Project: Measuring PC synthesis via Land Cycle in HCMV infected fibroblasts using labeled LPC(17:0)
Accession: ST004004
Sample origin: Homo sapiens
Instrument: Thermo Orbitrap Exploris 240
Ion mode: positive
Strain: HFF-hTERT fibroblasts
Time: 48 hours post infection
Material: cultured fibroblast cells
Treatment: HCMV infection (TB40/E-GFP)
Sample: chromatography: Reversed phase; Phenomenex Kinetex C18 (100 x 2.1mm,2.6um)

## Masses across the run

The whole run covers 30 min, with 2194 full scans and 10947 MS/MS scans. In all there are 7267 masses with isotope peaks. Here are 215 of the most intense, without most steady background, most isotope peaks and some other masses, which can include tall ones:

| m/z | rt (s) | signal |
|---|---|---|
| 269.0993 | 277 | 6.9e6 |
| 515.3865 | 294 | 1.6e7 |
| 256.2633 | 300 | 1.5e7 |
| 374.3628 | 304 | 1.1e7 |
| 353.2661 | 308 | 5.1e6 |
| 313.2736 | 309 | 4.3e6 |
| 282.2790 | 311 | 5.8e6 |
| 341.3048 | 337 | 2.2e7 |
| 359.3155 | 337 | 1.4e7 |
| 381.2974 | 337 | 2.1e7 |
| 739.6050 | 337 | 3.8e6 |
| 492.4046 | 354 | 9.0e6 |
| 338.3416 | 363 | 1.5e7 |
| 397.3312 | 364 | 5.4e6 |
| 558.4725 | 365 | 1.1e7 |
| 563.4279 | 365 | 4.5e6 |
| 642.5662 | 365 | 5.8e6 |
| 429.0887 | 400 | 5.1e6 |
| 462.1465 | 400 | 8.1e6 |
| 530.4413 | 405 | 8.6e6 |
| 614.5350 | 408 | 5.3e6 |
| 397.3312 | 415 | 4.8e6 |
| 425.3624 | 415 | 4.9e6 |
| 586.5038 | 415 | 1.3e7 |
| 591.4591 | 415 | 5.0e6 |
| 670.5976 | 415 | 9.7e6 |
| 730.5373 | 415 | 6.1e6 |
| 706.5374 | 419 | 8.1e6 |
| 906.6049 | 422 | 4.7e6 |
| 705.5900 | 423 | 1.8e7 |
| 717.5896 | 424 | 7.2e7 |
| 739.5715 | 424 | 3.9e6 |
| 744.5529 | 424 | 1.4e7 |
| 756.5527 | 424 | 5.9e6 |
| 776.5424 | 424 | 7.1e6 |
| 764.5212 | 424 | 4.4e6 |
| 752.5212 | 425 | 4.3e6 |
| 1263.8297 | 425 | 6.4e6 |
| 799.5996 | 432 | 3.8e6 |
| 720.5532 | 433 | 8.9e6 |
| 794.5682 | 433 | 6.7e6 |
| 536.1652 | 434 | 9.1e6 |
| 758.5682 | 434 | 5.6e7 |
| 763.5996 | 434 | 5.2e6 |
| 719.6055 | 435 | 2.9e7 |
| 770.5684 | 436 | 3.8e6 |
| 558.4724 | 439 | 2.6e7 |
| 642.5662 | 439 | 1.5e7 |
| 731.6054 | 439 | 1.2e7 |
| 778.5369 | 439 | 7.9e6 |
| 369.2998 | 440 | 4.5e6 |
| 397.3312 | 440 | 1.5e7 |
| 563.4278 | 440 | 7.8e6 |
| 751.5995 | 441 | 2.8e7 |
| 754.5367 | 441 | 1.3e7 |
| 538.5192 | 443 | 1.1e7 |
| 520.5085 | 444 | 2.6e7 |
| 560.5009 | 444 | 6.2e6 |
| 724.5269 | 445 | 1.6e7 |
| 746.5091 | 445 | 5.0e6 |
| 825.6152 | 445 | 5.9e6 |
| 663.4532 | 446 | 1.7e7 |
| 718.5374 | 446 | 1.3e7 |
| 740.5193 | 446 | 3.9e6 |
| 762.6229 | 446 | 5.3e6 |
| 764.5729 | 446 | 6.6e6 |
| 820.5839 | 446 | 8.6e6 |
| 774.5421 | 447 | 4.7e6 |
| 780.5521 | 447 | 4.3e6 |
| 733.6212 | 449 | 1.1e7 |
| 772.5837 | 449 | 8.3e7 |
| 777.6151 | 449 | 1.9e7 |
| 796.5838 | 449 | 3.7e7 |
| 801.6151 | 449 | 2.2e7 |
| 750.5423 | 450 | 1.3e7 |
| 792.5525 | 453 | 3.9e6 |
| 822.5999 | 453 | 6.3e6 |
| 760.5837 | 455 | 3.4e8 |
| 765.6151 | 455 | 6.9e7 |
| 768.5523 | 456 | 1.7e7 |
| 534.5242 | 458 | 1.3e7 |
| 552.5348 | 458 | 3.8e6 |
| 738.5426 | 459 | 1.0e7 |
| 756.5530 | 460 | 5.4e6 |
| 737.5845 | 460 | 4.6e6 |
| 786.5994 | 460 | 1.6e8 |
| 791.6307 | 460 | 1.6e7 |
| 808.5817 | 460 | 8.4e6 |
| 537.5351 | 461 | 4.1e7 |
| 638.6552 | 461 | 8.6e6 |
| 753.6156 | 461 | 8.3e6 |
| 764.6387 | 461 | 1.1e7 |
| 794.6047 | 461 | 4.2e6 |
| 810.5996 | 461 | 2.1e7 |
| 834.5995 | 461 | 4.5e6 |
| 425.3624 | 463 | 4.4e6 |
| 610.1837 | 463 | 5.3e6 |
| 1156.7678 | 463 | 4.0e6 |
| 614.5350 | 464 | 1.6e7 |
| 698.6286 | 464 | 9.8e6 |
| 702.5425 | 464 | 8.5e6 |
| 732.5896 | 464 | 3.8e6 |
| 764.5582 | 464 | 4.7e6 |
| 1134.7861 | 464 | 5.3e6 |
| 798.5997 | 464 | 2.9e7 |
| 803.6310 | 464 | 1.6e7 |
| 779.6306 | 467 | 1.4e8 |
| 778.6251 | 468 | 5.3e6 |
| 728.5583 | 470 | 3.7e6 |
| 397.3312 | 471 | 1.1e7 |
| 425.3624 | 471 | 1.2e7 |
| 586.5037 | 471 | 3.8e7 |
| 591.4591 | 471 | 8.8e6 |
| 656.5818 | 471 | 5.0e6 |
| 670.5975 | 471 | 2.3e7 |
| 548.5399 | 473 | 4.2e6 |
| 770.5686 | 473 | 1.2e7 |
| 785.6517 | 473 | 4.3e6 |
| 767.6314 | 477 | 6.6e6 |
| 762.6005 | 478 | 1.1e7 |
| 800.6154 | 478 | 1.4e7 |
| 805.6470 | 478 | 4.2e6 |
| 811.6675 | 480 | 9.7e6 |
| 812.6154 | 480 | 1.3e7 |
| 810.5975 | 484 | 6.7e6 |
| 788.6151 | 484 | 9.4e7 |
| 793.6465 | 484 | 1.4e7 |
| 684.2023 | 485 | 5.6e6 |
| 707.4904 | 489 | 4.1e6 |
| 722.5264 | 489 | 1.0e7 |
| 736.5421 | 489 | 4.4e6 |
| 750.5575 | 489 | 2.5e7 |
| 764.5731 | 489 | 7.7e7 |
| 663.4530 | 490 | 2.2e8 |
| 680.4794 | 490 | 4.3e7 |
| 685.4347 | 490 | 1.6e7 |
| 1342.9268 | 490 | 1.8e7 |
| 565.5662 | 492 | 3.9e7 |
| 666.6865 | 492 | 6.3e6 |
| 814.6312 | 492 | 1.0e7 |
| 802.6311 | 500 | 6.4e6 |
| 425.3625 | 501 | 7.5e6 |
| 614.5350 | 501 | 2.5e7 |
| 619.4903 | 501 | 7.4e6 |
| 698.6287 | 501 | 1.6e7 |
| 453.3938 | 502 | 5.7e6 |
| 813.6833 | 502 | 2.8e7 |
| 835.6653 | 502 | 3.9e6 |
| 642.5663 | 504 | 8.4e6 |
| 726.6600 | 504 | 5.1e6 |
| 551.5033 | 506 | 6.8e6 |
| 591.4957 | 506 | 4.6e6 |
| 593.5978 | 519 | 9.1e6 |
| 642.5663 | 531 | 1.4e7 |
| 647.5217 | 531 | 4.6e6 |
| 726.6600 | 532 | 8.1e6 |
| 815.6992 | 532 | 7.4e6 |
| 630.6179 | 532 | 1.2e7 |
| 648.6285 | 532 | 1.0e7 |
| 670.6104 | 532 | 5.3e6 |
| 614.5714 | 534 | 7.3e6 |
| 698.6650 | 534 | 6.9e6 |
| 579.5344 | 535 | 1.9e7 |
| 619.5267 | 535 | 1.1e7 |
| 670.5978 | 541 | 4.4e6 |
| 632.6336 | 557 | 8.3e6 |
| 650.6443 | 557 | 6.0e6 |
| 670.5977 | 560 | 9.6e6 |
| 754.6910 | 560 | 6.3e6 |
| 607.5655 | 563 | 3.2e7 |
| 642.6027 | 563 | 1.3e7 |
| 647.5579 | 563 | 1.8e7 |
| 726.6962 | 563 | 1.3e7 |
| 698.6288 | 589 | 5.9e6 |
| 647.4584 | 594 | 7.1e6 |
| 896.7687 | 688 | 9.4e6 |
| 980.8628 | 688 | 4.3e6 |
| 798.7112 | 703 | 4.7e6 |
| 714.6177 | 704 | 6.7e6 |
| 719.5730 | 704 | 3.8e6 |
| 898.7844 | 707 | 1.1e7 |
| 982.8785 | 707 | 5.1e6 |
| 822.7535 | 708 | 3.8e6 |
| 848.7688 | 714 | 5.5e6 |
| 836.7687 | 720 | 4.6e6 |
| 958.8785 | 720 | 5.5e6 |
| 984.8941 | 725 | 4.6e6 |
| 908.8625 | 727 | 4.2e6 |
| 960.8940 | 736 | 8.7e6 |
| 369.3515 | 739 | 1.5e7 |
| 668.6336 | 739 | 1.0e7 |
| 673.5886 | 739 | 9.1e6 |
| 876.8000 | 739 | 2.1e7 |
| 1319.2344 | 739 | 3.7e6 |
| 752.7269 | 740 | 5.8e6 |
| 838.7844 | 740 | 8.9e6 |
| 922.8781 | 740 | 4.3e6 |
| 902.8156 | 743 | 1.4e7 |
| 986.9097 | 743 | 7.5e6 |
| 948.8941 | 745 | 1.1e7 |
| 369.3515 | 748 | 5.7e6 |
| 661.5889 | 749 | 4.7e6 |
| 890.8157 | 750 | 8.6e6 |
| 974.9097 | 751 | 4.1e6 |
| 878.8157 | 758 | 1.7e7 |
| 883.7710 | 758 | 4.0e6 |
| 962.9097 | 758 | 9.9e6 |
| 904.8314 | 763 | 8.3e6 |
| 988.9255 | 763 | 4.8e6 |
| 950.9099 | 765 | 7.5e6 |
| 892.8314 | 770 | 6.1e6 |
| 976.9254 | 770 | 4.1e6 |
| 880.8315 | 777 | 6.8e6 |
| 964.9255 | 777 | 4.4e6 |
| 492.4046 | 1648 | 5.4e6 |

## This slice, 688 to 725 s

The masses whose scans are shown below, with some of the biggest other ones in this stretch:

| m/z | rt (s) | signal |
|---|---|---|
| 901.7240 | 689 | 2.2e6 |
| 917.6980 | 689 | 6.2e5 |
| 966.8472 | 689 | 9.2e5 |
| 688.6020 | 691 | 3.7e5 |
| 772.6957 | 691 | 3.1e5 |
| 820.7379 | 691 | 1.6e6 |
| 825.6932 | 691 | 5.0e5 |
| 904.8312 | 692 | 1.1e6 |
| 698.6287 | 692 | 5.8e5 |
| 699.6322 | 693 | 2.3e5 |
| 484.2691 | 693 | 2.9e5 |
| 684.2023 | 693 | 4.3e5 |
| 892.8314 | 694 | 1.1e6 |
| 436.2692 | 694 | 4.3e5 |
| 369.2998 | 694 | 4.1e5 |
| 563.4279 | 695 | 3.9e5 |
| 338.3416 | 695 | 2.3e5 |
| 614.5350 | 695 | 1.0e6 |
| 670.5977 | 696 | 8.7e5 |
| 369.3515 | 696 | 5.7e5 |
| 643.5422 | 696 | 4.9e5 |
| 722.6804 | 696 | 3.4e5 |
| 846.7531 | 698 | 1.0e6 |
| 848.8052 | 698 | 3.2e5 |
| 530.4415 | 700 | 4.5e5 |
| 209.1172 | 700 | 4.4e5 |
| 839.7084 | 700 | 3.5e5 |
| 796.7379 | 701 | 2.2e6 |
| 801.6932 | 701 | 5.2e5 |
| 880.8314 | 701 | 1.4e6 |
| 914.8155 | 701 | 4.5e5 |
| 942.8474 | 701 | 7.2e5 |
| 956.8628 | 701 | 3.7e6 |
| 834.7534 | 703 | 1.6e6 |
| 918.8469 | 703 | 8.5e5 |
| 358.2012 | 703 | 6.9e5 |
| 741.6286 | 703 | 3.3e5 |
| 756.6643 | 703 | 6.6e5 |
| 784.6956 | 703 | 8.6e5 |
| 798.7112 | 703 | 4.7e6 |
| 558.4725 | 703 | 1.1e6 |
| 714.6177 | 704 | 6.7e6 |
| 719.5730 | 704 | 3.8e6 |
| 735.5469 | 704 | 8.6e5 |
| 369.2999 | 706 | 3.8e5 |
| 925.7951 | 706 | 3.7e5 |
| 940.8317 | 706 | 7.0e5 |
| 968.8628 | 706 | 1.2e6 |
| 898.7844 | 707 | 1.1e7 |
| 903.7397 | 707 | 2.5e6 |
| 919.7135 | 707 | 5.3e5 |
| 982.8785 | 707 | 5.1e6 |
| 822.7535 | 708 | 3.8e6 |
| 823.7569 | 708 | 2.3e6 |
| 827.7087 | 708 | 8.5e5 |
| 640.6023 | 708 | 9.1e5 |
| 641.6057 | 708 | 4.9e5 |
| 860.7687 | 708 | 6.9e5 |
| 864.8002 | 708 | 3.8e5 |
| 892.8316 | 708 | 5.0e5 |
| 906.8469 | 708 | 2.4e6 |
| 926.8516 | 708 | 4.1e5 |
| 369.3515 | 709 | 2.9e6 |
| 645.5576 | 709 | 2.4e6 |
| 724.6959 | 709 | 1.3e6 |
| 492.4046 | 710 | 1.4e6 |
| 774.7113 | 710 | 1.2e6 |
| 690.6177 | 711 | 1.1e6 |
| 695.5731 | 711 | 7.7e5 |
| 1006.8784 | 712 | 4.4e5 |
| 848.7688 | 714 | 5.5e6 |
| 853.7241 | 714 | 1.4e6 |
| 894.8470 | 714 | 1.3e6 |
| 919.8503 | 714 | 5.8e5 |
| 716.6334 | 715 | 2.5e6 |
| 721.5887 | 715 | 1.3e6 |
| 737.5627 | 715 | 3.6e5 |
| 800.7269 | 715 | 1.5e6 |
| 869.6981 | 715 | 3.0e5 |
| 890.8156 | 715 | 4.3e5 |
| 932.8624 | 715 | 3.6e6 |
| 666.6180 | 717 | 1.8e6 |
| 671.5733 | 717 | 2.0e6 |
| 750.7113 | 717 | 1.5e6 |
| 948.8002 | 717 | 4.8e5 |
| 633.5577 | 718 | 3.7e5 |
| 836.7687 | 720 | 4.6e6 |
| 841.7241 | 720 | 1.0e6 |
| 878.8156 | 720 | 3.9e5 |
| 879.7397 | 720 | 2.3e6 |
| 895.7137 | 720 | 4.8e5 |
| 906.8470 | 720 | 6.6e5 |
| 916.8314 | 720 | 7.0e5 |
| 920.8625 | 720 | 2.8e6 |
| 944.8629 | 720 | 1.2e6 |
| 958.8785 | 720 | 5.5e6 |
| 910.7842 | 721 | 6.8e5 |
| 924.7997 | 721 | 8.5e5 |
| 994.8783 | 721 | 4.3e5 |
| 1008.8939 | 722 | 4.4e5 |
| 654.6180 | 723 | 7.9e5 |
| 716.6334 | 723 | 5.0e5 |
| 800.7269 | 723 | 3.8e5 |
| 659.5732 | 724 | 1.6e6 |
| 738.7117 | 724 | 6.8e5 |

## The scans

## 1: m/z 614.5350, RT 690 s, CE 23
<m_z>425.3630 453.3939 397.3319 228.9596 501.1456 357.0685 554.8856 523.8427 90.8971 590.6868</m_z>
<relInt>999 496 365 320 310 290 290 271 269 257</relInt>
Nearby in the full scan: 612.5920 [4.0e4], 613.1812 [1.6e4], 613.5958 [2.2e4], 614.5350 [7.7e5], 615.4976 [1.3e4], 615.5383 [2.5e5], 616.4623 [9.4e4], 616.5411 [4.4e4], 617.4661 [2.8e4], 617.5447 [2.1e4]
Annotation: Likely formula C36H68O6 ([M+NH4]+, ion C36H72NO6+). Some main peaks are unassigned, so the spectrum may be mixed.

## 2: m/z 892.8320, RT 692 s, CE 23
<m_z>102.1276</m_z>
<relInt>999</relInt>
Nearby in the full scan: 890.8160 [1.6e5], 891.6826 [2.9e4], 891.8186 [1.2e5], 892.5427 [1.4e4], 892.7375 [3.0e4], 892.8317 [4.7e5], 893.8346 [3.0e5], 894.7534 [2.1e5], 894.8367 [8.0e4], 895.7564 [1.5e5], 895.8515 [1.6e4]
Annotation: Tentative composition C56H110NO6+. This scan alone may not settle the call.

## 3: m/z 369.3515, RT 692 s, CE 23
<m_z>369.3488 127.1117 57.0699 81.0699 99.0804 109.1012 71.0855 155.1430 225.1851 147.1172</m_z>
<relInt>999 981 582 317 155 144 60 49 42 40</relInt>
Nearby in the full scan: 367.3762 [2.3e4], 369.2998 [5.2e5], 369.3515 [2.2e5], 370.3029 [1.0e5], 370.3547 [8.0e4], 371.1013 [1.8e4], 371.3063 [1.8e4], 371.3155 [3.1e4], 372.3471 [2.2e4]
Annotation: The ion is C27H45+. This scan alone may not settle the call. The spectrum may be mixed.

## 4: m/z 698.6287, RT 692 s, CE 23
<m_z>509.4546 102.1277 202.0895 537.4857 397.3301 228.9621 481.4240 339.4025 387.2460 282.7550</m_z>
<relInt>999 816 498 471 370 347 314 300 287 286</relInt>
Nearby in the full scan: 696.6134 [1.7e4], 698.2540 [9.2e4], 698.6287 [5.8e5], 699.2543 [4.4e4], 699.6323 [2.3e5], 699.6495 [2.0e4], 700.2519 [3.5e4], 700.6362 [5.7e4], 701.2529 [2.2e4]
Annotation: Tentative composition C42H84NO6+. Some main peaks are unassigned, so the spectrum may be mixed.

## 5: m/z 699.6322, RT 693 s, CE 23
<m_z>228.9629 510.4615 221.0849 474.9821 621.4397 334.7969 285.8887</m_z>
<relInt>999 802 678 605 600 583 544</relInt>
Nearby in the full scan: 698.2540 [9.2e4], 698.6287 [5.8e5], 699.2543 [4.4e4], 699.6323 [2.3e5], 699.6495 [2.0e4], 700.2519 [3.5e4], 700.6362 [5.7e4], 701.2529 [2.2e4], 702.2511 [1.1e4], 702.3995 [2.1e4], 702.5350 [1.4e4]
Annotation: The ion is C42H84NO6+. The selected precursor is its M+1 isotope peak.

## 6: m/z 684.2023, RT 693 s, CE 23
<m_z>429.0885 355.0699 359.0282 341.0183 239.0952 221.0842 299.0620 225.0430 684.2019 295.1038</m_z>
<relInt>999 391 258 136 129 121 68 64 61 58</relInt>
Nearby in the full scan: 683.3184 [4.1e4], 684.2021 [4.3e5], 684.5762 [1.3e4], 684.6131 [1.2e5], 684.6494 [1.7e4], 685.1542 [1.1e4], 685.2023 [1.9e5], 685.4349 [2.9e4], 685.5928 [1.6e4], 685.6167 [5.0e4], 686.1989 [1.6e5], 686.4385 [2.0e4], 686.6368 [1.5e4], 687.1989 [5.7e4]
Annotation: Likely siloxane background ion.

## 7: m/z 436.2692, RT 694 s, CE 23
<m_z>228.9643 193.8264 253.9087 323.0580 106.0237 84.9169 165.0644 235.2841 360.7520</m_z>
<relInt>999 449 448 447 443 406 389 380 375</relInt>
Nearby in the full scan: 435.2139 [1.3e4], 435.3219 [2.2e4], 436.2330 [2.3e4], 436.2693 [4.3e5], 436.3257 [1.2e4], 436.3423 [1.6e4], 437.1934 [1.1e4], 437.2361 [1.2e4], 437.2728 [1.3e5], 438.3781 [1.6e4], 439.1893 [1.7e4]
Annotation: Tentative composition C24H38NO6+. Possibly formed in the source. Some main peaks are unassigned, so the spectrum may be mixed.

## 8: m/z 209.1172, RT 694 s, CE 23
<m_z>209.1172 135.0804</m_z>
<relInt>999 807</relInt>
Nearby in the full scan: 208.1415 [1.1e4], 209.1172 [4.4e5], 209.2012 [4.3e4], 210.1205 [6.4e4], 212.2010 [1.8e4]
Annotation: Likely formula C12H16O3 ([M+H]+, ion C12H17O3+).
Peak assignments:
- 209.1172 C12H17O3+ (precursor)
- 135.0804 C9H11O+ (C3H6O2 lost)

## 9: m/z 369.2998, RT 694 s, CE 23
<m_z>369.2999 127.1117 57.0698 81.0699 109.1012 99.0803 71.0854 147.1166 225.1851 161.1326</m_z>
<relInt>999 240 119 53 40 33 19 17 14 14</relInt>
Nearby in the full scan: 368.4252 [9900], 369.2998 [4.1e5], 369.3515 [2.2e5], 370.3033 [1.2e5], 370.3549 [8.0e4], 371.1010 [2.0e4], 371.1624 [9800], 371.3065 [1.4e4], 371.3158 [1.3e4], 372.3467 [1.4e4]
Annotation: Tentative composition C22H41O4+.
Peak assignments:
- 369.2999 C22H41O4+ (precursor)
- 225.1851 C14H25O2+
- 161.1326 C12H17+
- 147.1166 C11H15+
- 127.1117 C8H15O+
- 109.1012 C8H13+
- 99.0803 C6H11O+
- 81.0699 C6H9+
- 71.0854 C5H11+
- 57.0698 C4H9+

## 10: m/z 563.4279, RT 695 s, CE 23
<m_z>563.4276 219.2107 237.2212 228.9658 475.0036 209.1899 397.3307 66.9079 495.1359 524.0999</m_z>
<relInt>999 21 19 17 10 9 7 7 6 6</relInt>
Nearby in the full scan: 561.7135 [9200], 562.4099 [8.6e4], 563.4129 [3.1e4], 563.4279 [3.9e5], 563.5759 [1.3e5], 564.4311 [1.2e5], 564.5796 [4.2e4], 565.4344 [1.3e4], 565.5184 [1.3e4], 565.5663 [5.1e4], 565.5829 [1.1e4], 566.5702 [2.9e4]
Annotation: Tentative composition C32H60NaO6+. Another ion of the same compound would help confirm this.

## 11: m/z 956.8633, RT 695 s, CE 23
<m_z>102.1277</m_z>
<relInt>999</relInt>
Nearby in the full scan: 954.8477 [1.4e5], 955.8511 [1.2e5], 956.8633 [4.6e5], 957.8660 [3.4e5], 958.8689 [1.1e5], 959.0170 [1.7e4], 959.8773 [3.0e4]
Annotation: Tentative composition C61H114NO6+.

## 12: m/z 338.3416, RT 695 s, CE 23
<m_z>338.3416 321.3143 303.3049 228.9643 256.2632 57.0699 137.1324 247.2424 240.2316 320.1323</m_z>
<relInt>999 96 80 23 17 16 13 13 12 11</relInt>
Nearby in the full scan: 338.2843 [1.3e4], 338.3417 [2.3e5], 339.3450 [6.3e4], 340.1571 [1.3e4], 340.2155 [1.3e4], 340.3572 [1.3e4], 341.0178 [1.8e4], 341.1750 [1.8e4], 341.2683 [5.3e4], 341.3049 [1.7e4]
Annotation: Tentatively the lipid FA 22:1 amide (C22H43NO, [M+H]+).
Peak assignments:
- 338.3416 C22H44NO+ (precursor)
- 321.3143 C22H41O+ (NH3 lost)
- 303.3049 C22H39+ (H2O + NH3 lost)
- 256.2632 C16H34NO+ (C6H10 lost)
- 240.2316 C15H30NO+ (C7H14 lost)
- 137.1324 C10H17+
- 57.0699 C4H9+

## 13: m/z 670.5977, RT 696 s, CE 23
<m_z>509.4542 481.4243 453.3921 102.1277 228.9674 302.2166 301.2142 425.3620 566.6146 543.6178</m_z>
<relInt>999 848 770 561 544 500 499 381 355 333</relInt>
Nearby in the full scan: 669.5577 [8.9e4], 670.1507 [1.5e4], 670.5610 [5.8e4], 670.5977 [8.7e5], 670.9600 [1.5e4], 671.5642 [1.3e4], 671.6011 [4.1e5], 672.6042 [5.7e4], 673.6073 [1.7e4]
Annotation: The ion is C40H80NO6+.

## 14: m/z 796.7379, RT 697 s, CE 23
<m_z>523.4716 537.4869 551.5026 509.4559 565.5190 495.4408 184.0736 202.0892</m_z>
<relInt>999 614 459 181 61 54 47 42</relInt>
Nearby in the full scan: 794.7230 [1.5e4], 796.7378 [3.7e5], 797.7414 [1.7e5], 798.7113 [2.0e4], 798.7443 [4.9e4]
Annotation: [M+NH4]+ of TG 46:0, C49H94O6 (rule-based lipid annotation).
Peak assignments:
- 565.5190 C36H69O4+
- 551.5026 C35H67O4+
- 537.4869 C34H65O4+
- 523.4716 C33H63O4+
- 509.4559 C32H61O4+
- 495.4408 C31H59O4+

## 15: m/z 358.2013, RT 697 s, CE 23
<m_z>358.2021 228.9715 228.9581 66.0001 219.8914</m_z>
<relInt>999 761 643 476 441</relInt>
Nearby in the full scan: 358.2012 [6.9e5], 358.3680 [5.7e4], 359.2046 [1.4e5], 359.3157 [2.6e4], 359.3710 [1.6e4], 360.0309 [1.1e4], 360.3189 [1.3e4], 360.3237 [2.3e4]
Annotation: Tentative composition C21H28NO4+. This scan alone may not settle the call.

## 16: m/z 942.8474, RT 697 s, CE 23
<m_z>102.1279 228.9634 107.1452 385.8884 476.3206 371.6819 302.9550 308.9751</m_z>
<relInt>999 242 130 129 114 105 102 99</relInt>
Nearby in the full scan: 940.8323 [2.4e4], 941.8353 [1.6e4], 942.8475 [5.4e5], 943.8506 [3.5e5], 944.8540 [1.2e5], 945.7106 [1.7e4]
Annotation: Tentative composition C60H112NO6+.

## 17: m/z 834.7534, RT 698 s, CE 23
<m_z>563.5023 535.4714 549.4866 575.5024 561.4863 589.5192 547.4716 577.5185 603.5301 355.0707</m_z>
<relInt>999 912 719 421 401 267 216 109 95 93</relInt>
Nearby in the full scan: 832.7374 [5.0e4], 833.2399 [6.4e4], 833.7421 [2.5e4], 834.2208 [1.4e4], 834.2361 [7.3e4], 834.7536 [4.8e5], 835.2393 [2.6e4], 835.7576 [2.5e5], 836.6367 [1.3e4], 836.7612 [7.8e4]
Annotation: [M+NH4]+ of TG 49:2, C52H96O6 (rule-based lipid annotation).
Peak assignments:
- 589.5192 C38H69O4+
- 577.5185 C37H69O4+
- 575.5024 C37H67O4+
- 563.5023 C36H67O4+
- 561.4863 C36H65O4+
- 549.4866 C35H65O4+
- 547.4716 C35H63O4+
- 535.4714 C34H63O4+

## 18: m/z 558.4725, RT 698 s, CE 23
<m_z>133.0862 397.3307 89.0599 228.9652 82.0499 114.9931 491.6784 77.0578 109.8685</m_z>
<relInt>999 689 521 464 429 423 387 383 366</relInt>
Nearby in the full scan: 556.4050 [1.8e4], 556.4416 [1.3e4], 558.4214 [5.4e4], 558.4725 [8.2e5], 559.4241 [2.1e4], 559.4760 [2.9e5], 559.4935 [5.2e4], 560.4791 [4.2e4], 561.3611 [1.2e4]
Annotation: Tentative composition C32H64NO6+.

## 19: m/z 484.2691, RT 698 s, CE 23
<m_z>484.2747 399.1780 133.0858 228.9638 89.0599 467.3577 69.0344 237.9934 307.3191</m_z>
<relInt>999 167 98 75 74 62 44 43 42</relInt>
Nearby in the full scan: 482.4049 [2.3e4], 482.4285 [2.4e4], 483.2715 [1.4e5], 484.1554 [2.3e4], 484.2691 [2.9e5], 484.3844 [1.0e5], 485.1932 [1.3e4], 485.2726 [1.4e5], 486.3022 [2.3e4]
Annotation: Unknown.

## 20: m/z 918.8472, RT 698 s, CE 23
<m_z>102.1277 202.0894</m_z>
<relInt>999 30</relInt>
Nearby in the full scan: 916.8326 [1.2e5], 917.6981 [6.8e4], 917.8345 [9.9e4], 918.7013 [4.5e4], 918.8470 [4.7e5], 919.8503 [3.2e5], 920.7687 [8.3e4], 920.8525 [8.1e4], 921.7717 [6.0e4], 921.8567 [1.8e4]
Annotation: Tentative composition C58H112NO6+. Likely class: Glycerolipids.

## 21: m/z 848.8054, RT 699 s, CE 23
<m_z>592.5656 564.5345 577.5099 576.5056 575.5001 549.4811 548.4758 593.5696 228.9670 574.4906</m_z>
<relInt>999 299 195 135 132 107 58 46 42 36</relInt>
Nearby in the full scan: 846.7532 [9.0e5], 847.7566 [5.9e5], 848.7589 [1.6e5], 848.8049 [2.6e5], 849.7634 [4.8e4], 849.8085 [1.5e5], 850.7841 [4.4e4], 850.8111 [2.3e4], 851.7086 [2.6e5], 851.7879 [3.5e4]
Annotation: Tentative composition C54H106NO5+.
Peak assignments:
- 592.5656 C38H74NO3+
- 564.5345 C36H70NO3+

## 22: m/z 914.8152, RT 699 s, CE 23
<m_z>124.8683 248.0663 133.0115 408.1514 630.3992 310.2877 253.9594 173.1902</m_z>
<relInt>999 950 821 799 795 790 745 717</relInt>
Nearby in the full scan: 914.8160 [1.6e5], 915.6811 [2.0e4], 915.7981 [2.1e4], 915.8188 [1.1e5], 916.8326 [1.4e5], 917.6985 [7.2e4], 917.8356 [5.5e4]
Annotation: Tentative composition C58H108NO6+. This scan alone may not settle the call.

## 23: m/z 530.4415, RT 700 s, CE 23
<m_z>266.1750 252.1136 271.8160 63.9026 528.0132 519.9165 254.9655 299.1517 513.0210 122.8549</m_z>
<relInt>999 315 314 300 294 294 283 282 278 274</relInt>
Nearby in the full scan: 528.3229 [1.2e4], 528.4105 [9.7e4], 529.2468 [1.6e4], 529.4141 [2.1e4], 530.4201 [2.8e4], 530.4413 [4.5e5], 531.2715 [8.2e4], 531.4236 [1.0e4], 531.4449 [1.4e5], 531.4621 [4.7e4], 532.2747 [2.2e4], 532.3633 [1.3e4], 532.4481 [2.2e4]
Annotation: Tentative composition C30H60NO6+. This scan alone may not settle the call. Some main peaks are unassigned, so the spectrum may be mixed.

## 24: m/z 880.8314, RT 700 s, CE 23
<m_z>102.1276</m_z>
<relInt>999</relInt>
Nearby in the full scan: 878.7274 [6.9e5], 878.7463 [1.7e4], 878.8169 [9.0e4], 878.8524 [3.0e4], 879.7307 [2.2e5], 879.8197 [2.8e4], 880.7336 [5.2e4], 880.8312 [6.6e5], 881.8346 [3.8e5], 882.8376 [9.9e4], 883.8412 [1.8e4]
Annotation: The ion is C55H110NO6+.

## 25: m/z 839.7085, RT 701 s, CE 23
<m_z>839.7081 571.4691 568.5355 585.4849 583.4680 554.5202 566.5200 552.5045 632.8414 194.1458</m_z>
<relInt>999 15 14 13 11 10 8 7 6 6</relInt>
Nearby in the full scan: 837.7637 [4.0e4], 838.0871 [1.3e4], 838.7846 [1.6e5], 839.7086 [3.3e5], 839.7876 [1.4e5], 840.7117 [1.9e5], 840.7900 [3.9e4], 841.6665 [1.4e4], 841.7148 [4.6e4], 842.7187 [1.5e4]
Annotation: Comes out with scan 17, and the two masses fit one molecule, C52H96O6, as [M+NH4]+ there and [M+Na]+ here. The ion is then C52H96NaO6+.

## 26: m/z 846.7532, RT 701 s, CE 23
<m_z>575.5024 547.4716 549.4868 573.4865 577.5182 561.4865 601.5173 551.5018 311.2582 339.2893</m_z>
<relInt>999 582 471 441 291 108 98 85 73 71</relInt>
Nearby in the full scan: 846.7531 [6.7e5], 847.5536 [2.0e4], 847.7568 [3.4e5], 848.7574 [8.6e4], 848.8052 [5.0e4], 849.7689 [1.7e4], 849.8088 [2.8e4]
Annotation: triacylglycerol; TG 50:3; C53H96O6; [M+NH4]+. Only the total of carbons and double bonds is known.
Peak assignments:
- 601.5173 C39H69O4+
- 577.5182 C37H69O4+
- 575.5024 C37H67O4+
- 573.4865 C37H65O4+
- 561.4865 C36H65O4+
- 551.5018 C35H67O4+
- 549.4868 C35H65O4+
- 547.4716 C35H63O4+
- 339.2893 C21H39O3+
- 311.2582 C19H35O3+

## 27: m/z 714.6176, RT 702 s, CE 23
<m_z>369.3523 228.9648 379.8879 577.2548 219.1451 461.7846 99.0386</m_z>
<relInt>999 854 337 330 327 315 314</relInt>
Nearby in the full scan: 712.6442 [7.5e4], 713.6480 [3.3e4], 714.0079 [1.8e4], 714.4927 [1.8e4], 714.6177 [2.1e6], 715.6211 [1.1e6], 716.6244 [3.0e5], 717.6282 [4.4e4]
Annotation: [M+NH4]+ of CE 22:6, C49H76O2 (rule-based lipid annotation).
Peak assignments:
- 369.3523 C27H45+

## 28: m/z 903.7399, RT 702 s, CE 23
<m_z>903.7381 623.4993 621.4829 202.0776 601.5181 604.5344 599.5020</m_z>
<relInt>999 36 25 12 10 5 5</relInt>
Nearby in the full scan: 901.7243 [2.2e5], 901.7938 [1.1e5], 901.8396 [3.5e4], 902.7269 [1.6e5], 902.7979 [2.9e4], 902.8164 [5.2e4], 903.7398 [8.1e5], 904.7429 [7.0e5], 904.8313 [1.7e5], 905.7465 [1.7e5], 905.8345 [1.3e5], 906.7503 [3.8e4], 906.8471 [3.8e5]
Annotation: Likely formula C57H100O6 ([M+Na]+, ion C57H100NaO6+).
Peak assignments:
- 903.7381 C57H100NaO6+ (precursor)
- 623.4993 C39H68NaO4+
- 202.0776 C16H10+•

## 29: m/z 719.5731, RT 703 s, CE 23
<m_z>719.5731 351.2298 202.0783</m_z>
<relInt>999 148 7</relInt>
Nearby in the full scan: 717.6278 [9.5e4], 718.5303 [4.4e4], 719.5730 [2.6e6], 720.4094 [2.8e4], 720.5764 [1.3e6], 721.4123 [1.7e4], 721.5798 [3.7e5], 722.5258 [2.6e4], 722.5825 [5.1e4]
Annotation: Appears at about the same time as scan 27, and together they fit one molecule, C49H76O2, as [M+NH4]+ there and [M+Na]+ here. Probably CE 22:6, C49H76O2, as [M+Na]+. Another ion of the same compound would help confirm this.
Peak assignments:
- 719.5731 C49H76NaO2+ (precursor)
- 351.2298 C22H32NaO2+

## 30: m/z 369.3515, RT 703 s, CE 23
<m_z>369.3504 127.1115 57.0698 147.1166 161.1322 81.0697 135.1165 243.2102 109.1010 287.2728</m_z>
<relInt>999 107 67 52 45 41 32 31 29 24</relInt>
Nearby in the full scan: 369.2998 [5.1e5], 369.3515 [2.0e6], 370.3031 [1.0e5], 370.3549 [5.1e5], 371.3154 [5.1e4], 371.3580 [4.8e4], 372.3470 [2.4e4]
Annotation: The ion is C27H45+.
Peak assignments:
- 369.3504 C27H45+ (precursor)
- 287.2728 C21H35+ (C6H10 lost)
- 243.2102 C18H27+
- 161.1322 C12H17+
- 147.1166 C11H15+
- 135.1165 C10H15+
- 109.1010 C8H13+
- 81.0697 C6H9+
- 57.0698 C4H9+

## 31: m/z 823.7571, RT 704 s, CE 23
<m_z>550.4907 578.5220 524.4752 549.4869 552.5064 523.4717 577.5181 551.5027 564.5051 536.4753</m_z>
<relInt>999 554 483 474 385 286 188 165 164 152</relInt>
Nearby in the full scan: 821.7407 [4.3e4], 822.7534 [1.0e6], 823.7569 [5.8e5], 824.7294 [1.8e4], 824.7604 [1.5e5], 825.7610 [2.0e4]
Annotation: The ion is C51H100NO6+. The selected precursor is its M+1 isotope peak.

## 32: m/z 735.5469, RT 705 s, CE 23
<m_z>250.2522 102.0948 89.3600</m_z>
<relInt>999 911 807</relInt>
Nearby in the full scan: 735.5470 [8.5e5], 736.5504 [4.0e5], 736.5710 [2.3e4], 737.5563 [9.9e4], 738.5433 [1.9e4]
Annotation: Comes out with scan 27, and the two masses fit one molecule, C49H76O2, as [M+NH4]+ there and [M+K]+ here. The ion is then C49H76KO2+.

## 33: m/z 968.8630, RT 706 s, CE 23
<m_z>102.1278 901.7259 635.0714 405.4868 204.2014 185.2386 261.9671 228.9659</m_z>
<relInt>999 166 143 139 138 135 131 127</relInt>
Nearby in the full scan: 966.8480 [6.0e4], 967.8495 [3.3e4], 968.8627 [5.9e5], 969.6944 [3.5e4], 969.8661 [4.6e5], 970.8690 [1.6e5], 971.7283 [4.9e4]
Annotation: Tentative composition C62H114NO6+.

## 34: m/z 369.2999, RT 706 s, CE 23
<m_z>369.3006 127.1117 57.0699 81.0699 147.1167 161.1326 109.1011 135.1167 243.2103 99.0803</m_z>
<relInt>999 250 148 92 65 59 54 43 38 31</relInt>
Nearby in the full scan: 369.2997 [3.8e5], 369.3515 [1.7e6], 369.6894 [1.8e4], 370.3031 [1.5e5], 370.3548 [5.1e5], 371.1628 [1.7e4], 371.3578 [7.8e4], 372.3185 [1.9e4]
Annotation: Tentative composition C22H41O4+. The spectrum may be mixed.
Peak assignments:
- 369.3006 C22H41O4+ (precursor)
- 161.1326 C12H17+
- 147.1167 C11H15+
- 135.1167 C10H15+
- 127.1117 C8H15O+
- 109.1011 C8H13+
- 99.0803 C6H11O+
- 81.0699 C6H9+
- 57.0699 C4H9+

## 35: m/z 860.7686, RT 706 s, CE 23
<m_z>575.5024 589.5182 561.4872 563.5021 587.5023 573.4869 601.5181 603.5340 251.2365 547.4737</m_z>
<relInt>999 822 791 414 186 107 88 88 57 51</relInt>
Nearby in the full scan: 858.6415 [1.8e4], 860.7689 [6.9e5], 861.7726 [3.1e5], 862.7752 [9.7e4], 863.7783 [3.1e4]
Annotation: triacylglycerol; TG 51:3; C54H98O6; [M+NH4]+.
Peak assignments:
- 603.5340 C39H71O4+
- 601.5181 C39H69O4+
- 589.5182 C38H69O4+
- 587.5023 C38H67O4+
- 575.5024 C37H67O4+
- 573.4869 C37H65O4+
- 563.5021 C36H67O4+
- 561.4872 C36H65O4+
- 547.4737 C35H63O4+
- 251.2365 C17H31O+

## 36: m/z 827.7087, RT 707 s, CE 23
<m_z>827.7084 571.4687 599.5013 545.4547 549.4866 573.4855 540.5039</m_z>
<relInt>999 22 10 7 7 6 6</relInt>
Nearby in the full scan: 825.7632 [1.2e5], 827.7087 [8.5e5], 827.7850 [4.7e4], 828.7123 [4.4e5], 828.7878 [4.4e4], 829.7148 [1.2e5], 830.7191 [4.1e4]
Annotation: Likely formula C51H96O6 ([M+Na]+, ion C51H96NaO6+).
Peak assignments:
- 827.7084 C51H96NaO6+ (precursor)
- 599.5013 C37H68NaO4+
- 573.4855 C35H66NaO4+
- 571.4687 C35H64NaO4+

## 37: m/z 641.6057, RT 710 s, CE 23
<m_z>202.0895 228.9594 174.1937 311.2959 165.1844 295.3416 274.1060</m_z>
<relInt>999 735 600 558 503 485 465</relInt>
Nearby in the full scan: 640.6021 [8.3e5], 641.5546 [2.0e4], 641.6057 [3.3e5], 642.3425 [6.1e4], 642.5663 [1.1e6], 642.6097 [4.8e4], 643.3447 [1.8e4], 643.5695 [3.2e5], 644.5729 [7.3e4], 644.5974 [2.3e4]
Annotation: Tentative composition C43H78NO2+. The selected precursor is its M+1 isotope peak.

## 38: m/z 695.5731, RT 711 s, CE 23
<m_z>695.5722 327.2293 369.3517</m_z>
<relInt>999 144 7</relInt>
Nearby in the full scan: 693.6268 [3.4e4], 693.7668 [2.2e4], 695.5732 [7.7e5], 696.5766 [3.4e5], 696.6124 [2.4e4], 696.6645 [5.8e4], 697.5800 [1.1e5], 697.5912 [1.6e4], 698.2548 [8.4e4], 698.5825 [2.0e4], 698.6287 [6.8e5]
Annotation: Tentatively the lipid CE 20:4 (C47H76O2, [M+Na]+). Another ion of the same compound would help confirm this.
Peak assignments:
- 695.5722 C47H76NaO2+ (precursor)
- 369.3517 C27H45+
- 327.2293 C20H32NaO2+

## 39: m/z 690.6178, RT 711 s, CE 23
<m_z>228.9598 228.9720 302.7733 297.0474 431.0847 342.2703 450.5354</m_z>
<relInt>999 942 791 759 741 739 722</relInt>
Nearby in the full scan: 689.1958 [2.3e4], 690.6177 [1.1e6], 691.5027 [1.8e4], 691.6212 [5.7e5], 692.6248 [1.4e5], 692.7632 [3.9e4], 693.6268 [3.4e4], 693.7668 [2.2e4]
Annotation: Elutes with scan 38, and the two masses fit one molecule, C47H76O2, as [M+Na]+ there and [M+NH4]+ here. The ion is then C47H80NO2+.

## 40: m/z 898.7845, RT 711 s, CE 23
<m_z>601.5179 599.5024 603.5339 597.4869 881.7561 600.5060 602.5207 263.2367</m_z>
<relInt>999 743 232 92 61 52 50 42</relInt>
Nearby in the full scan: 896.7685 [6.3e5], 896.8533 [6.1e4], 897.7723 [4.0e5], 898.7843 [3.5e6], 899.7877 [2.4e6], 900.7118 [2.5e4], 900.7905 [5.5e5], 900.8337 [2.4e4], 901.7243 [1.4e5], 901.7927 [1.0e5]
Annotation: Appears at about the same time as scan 28, and together they fit one molecule, C57H100O6, as [M+Na]+ there and [M+NH4]+ here. Lipid: TG 54:5 (C57H100O6, [M+NH4]+).
Peak assignments:
- 603.5339 C39H71O4+
- 601.5179 C39H69O4+
- 599.5024 C39H67O4+
- 597.4869 C39H65O4+
- 263.2367 C18H31O+

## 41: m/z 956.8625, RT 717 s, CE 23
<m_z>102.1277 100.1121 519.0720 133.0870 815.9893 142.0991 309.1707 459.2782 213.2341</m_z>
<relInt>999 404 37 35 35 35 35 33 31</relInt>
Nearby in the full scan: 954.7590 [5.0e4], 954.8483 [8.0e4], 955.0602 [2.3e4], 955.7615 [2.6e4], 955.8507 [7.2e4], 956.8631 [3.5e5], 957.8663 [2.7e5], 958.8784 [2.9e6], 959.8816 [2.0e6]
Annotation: Tentative composition C61H114NO6+. Likely class: Glycerolipids.

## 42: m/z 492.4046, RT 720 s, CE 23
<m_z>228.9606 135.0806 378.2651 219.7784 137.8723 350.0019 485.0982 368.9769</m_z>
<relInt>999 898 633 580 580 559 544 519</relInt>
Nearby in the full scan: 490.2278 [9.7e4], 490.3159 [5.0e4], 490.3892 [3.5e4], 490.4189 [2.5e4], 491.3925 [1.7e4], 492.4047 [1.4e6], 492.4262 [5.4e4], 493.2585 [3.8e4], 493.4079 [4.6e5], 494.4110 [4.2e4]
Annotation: Tentative composition C30H54NO4+. Some main peaks are unassigned, so the spectrum may be mixed.

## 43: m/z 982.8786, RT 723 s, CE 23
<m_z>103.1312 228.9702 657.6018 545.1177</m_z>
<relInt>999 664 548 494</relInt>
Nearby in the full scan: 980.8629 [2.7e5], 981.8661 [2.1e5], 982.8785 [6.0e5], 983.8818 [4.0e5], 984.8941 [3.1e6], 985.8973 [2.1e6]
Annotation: The ion is C63H116NO6+. Some main peaks are unassigned, so the spectrum may be mixed.

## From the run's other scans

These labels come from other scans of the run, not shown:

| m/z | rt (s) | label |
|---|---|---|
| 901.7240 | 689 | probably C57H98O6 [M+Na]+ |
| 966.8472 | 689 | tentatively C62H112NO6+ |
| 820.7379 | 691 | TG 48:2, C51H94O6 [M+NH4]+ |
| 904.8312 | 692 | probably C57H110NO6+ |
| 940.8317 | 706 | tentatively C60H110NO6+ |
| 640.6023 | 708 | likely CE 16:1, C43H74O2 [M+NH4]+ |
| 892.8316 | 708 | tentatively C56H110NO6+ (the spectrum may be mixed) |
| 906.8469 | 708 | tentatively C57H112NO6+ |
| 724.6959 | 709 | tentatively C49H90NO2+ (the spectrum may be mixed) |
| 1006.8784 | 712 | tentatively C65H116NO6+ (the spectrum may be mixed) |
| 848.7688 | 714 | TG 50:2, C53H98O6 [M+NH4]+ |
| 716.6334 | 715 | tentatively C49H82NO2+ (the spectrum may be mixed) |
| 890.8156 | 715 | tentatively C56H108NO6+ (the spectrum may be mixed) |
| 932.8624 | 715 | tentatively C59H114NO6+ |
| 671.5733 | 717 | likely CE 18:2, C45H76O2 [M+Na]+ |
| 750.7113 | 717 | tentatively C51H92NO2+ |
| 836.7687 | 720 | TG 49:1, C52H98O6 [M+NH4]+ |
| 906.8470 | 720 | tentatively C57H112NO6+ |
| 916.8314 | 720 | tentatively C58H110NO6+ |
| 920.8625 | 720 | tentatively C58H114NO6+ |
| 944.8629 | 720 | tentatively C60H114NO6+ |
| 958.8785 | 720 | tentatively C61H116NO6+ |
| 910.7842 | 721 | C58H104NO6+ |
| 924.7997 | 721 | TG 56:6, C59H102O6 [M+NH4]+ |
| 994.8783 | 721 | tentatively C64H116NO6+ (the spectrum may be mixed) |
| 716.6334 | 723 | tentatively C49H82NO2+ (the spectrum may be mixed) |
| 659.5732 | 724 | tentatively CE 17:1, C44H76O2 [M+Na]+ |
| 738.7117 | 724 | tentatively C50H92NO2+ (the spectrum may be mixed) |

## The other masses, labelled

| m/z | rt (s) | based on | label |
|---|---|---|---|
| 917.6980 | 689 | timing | probably [M+K]+ of the molecule that gives 901.7240 (C57H98O6) |
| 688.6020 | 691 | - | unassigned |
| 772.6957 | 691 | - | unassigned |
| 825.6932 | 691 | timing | probably [M+Na]+ of the molecule that gives 820.7379 (TG 48:2) |
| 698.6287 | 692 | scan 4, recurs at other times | tentatively C42H84NO6+ (the spectrum may be mixed) (perhaps background, or a peak's tail) |
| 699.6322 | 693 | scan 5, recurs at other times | perhaps an isotope peak of C42H84NO6+ (perhaps background, or a peak's tail) |
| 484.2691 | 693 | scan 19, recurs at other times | unassigned (perhaps background, or a peak's tail) |
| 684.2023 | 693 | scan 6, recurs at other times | probably a siloxane background ion (perhaps background, or a peak's tail) |
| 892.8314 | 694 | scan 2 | tentatively C56H110NO6+ |
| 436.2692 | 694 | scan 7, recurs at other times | tentatively C24H38NO6+ (the spectrum may be mixed) (perhaps background, or a peak's tail) |
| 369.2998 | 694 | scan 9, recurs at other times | tentatively C22H41O4+ (perhaps background, or a peak's tail) |
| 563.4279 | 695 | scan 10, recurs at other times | tentatively C32H60NaO6+ (perhaps background, or a peak's tail) |
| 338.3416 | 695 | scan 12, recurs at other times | tentatively FA 22:1 amide, C22H43NO [M+H]+, usually a lab contaminant (perhaps background, or a peak's tail) |
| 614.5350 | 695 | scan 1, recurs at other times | probably C36H68O6 [M+NH4]+ (the spectrum may be mixed) (perhaps background, or a peak's tail) |
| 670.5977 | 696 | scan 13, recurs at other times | probably C40H80NO6+ (perhaps background, or a peak's tail) |
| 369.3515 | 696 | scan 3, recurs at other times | probably C27H45+ (the spectrum may be mixed) (perhaps background, or a peak's tail) |
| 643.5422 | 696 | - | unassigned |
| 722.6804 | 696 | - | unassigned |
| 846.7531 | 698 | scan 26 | TG 50:3, C53H96O6 [M+NH4]+ |
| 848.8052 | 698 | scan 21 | tentatively C54H106NO5+ |
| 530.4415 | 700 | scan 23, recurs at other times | tentatively C30H60NO6+ (the spectrum may be mixed) (perhaps background, or a peak's tail) |
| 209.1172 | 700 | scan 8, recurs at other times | probably C12H16O3 [M+H]+ (perhaps background, or a peak's tail) |
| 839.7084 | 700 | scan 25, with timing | probably [M+Na]+ of the molecule that gives 834.7534 (TG 49:2) |
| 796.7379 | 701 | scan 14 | TG 46:0, C49H94O6 [M+NH4]+ |
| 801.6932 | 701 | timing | probably [M+Na]+ of the molecule that gives 796.7379 (TG 46:0) |
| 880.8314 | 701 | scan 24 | C55H110NO6+ |
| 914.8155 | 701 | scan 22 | tentatively C58H108NO6+ |
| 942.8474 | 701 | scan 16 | tentatively C60H112NO6+ |
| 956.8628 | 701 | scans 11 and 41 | tentatively C61H114NO6+ |
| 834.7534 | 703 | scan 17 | TG 49:2, C52H96O6 [M+NH4]+ |
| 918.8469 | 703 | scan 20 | tentatively C58H112NO6+ |
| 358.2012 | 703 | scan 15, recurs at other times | tentatively C21H28NO4+ (perhaps background, or a peak's tail) |
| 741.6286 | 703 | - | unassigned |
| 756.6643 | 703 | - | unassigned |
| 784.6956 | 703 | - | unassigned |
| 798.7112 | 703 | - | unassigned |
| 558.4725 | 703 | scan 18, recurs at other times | tentatively C32H64NO6+ (perhaps background, or a peak's tail) |
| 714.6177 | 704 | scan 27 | CE 22:6, C49H76O2 [M+NH4]+ |
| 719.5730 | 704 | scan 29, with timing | probably [M+Na]+ of the molecule that gives 714.6177 (CE 22:6) |
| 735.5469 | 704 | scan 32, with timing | probably [M+K]+ of the molecule that gives 714.6177 (CE 22:6) |
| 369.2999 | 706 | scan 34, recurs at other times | tentatively C22H41O4+ (the spectrum may be mixed) (perhaps background, or a peak's tail) |
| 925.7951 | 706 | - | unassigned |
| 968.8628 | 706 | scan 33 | tentatively C62H114NO6+ |
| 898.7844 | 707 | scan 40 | TG 54:5, C57H100O6 [M+NH4]+ |
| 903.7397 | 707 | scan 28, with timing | probably [M+Na]+ of the molecule that gives 898.7844 (TG 54:5) |
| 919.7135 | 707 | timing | probably [M+K]+ of the molecule that gives 898.7844 (TG 54:5) |
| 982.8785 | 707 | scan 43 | probably C63H116NO6+ (the spectrum may be mixed) |
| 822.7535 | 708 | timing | probably [M+NH4]+ of the molecule that gives 827.7087 (C51H96O6) |
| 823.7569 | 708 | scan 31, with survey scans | probably an isotope peak of 822.7535 |
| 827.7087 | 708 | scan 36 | probably C51H96O6 [M+Na]+ |
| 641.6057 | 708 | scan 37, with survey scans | probably an isotope peak of 640.6023 |
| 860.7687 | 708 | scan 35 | TG 51:3, C54H98O6 [M+NH4]+ |
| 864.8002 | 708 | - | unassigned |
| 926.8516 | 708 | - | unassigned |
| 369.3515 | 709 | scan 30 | C27H45+ |
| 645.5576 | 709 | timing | probably [M+Na]+ of the molecule that gives 640.6023 (likely CE 16:1) |
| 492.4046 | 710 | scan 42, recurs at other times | tentatively C30H54NO4+ (the spectrum may be mixed) (perhaps background, or a peak's tail) |
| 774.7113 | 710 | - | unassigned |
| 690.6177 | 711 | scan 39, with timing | probably [M+NH4]+ of the molecule that gives 695.5731 (tentatively CE 20:4) |
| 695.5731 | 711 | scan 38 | tentatively CE 20:4, C47H76O2 [M+Na]+ |
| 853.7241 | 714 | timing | probably [M+Na]+ of the molecule that gives 848.7688 (TG 50:2) |
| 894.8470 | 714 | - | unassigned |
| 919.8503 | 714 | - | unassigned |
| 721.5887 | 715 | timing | probably [M+Na]+ of the molecule that gives 716.6334 (tentatively C49H78O2) |
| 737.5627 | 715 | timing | probably [M+K]+ of the molecule that gives 716.6334 (tentatively C49H78O2) |
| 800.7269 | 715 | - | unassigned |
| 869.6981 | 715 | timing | probably [M+K]+ of the molecule that gives 848.7688 (TG 50:2) |
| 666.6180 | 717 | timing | probably [M+NH4]+ of the molecule that gives 671.5733 (likely CE 18:2) |
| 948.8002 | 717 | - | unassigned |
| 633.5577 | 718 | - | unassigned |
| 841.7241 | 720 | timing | probably [M+Na]+ of the molecule that gives 836.7687 (TG 49:1) |
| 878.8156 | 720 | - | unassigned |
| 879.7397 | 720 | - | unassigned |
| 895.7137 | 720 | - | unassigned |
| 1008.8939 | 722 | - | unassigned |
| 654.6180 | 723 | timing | probably [M+NH4]+ of the molecule that gives 659.5732 (tentatively CE 17:1) |
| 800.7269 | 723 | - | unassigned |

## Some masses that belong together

- At 689 s, 2 masses probably come from one molecule, C57H98O6: 901.7240 [M+Na]+ and 917.6980 [M+K]+.
- At 691 s, 2 masses probably come from one molecule, TG 48:2 (C51H94O6): 820.7379 [M+NH4]+ and 825.6932 [M+Na]+.
- At 701 s, 2 masses probably come from one molecule, TG 46:0 (C49H94O6): 796.7379 [M+NH4]+ and 801.6932 [M+Na]+.
- At 703 s, 2 masses probably come from one molecule, TG 49:2 (C52H96O6): 834.7534 [M+NH4]+ and 839.7084 [M+Na]+.
- At 704 s, 3 masses probably come from one molecule, CE 22:6 (C49H76O2): 714.6177 [M+NH4]+, 719.5730 [M+Na]+ and 735.5469 [M+K]+.
- At 707 s, 3 masses probably come from one molecule, TG 54:5 (C57H100O6): 898.7844 [M+NH4]+, 903.7397 [M+Na]+ and 919.7135 [M+K]+.
- At 708 s, 2 masses probably come from one molecule, C51H96O6: 827.7087 [M+Na]+ and 822.7535 [M+NH4]+.
- At 708 s, 2 masses probably come from one molecule, likely CE 16:1 (C43H74O2): 640.6023 [M+NH4]+ and 645.5576 [M+Na]+.
- At 711 s, 2 masses probably come from one molecule, tentatively CE 20:4 (C47H76O2): 695.5731 [M+Na]+ and 690.6177 [M+NH4]+.
- At 714 s, 3 masses probably come from one molecule, TG 50:2 (C53H98O6): 848.7688 [M+NH4]+, 853.7241 [M+Na]+ and 869.6981 [M+K]+.
- At 715 s, 3 masses probably come from one molecule, C49H78O2: 716.6334 [M+NH4]+, 721.5887 [M+Na]+ and 737.5627 [M+K]+.
- At 717 s, 2 masses probably come from one molecule, likely CE 18:2 (C45H76O2): 671.5733 [M+Na]+ and 666.6180 [M+NH4]+.
- At 720 s, 2 masses probably come from one molecule, TG 49:1 (C52H98O6): 836.7687 [M+NH4]+ and 841.7241 [M+Na]+.
- At 724 s, 2 masses probably come from one molecule, tentatively CE 17:1 (C44H76O2): 659.5732 [M+Na]+ and 654.6180 [M+NH4]+.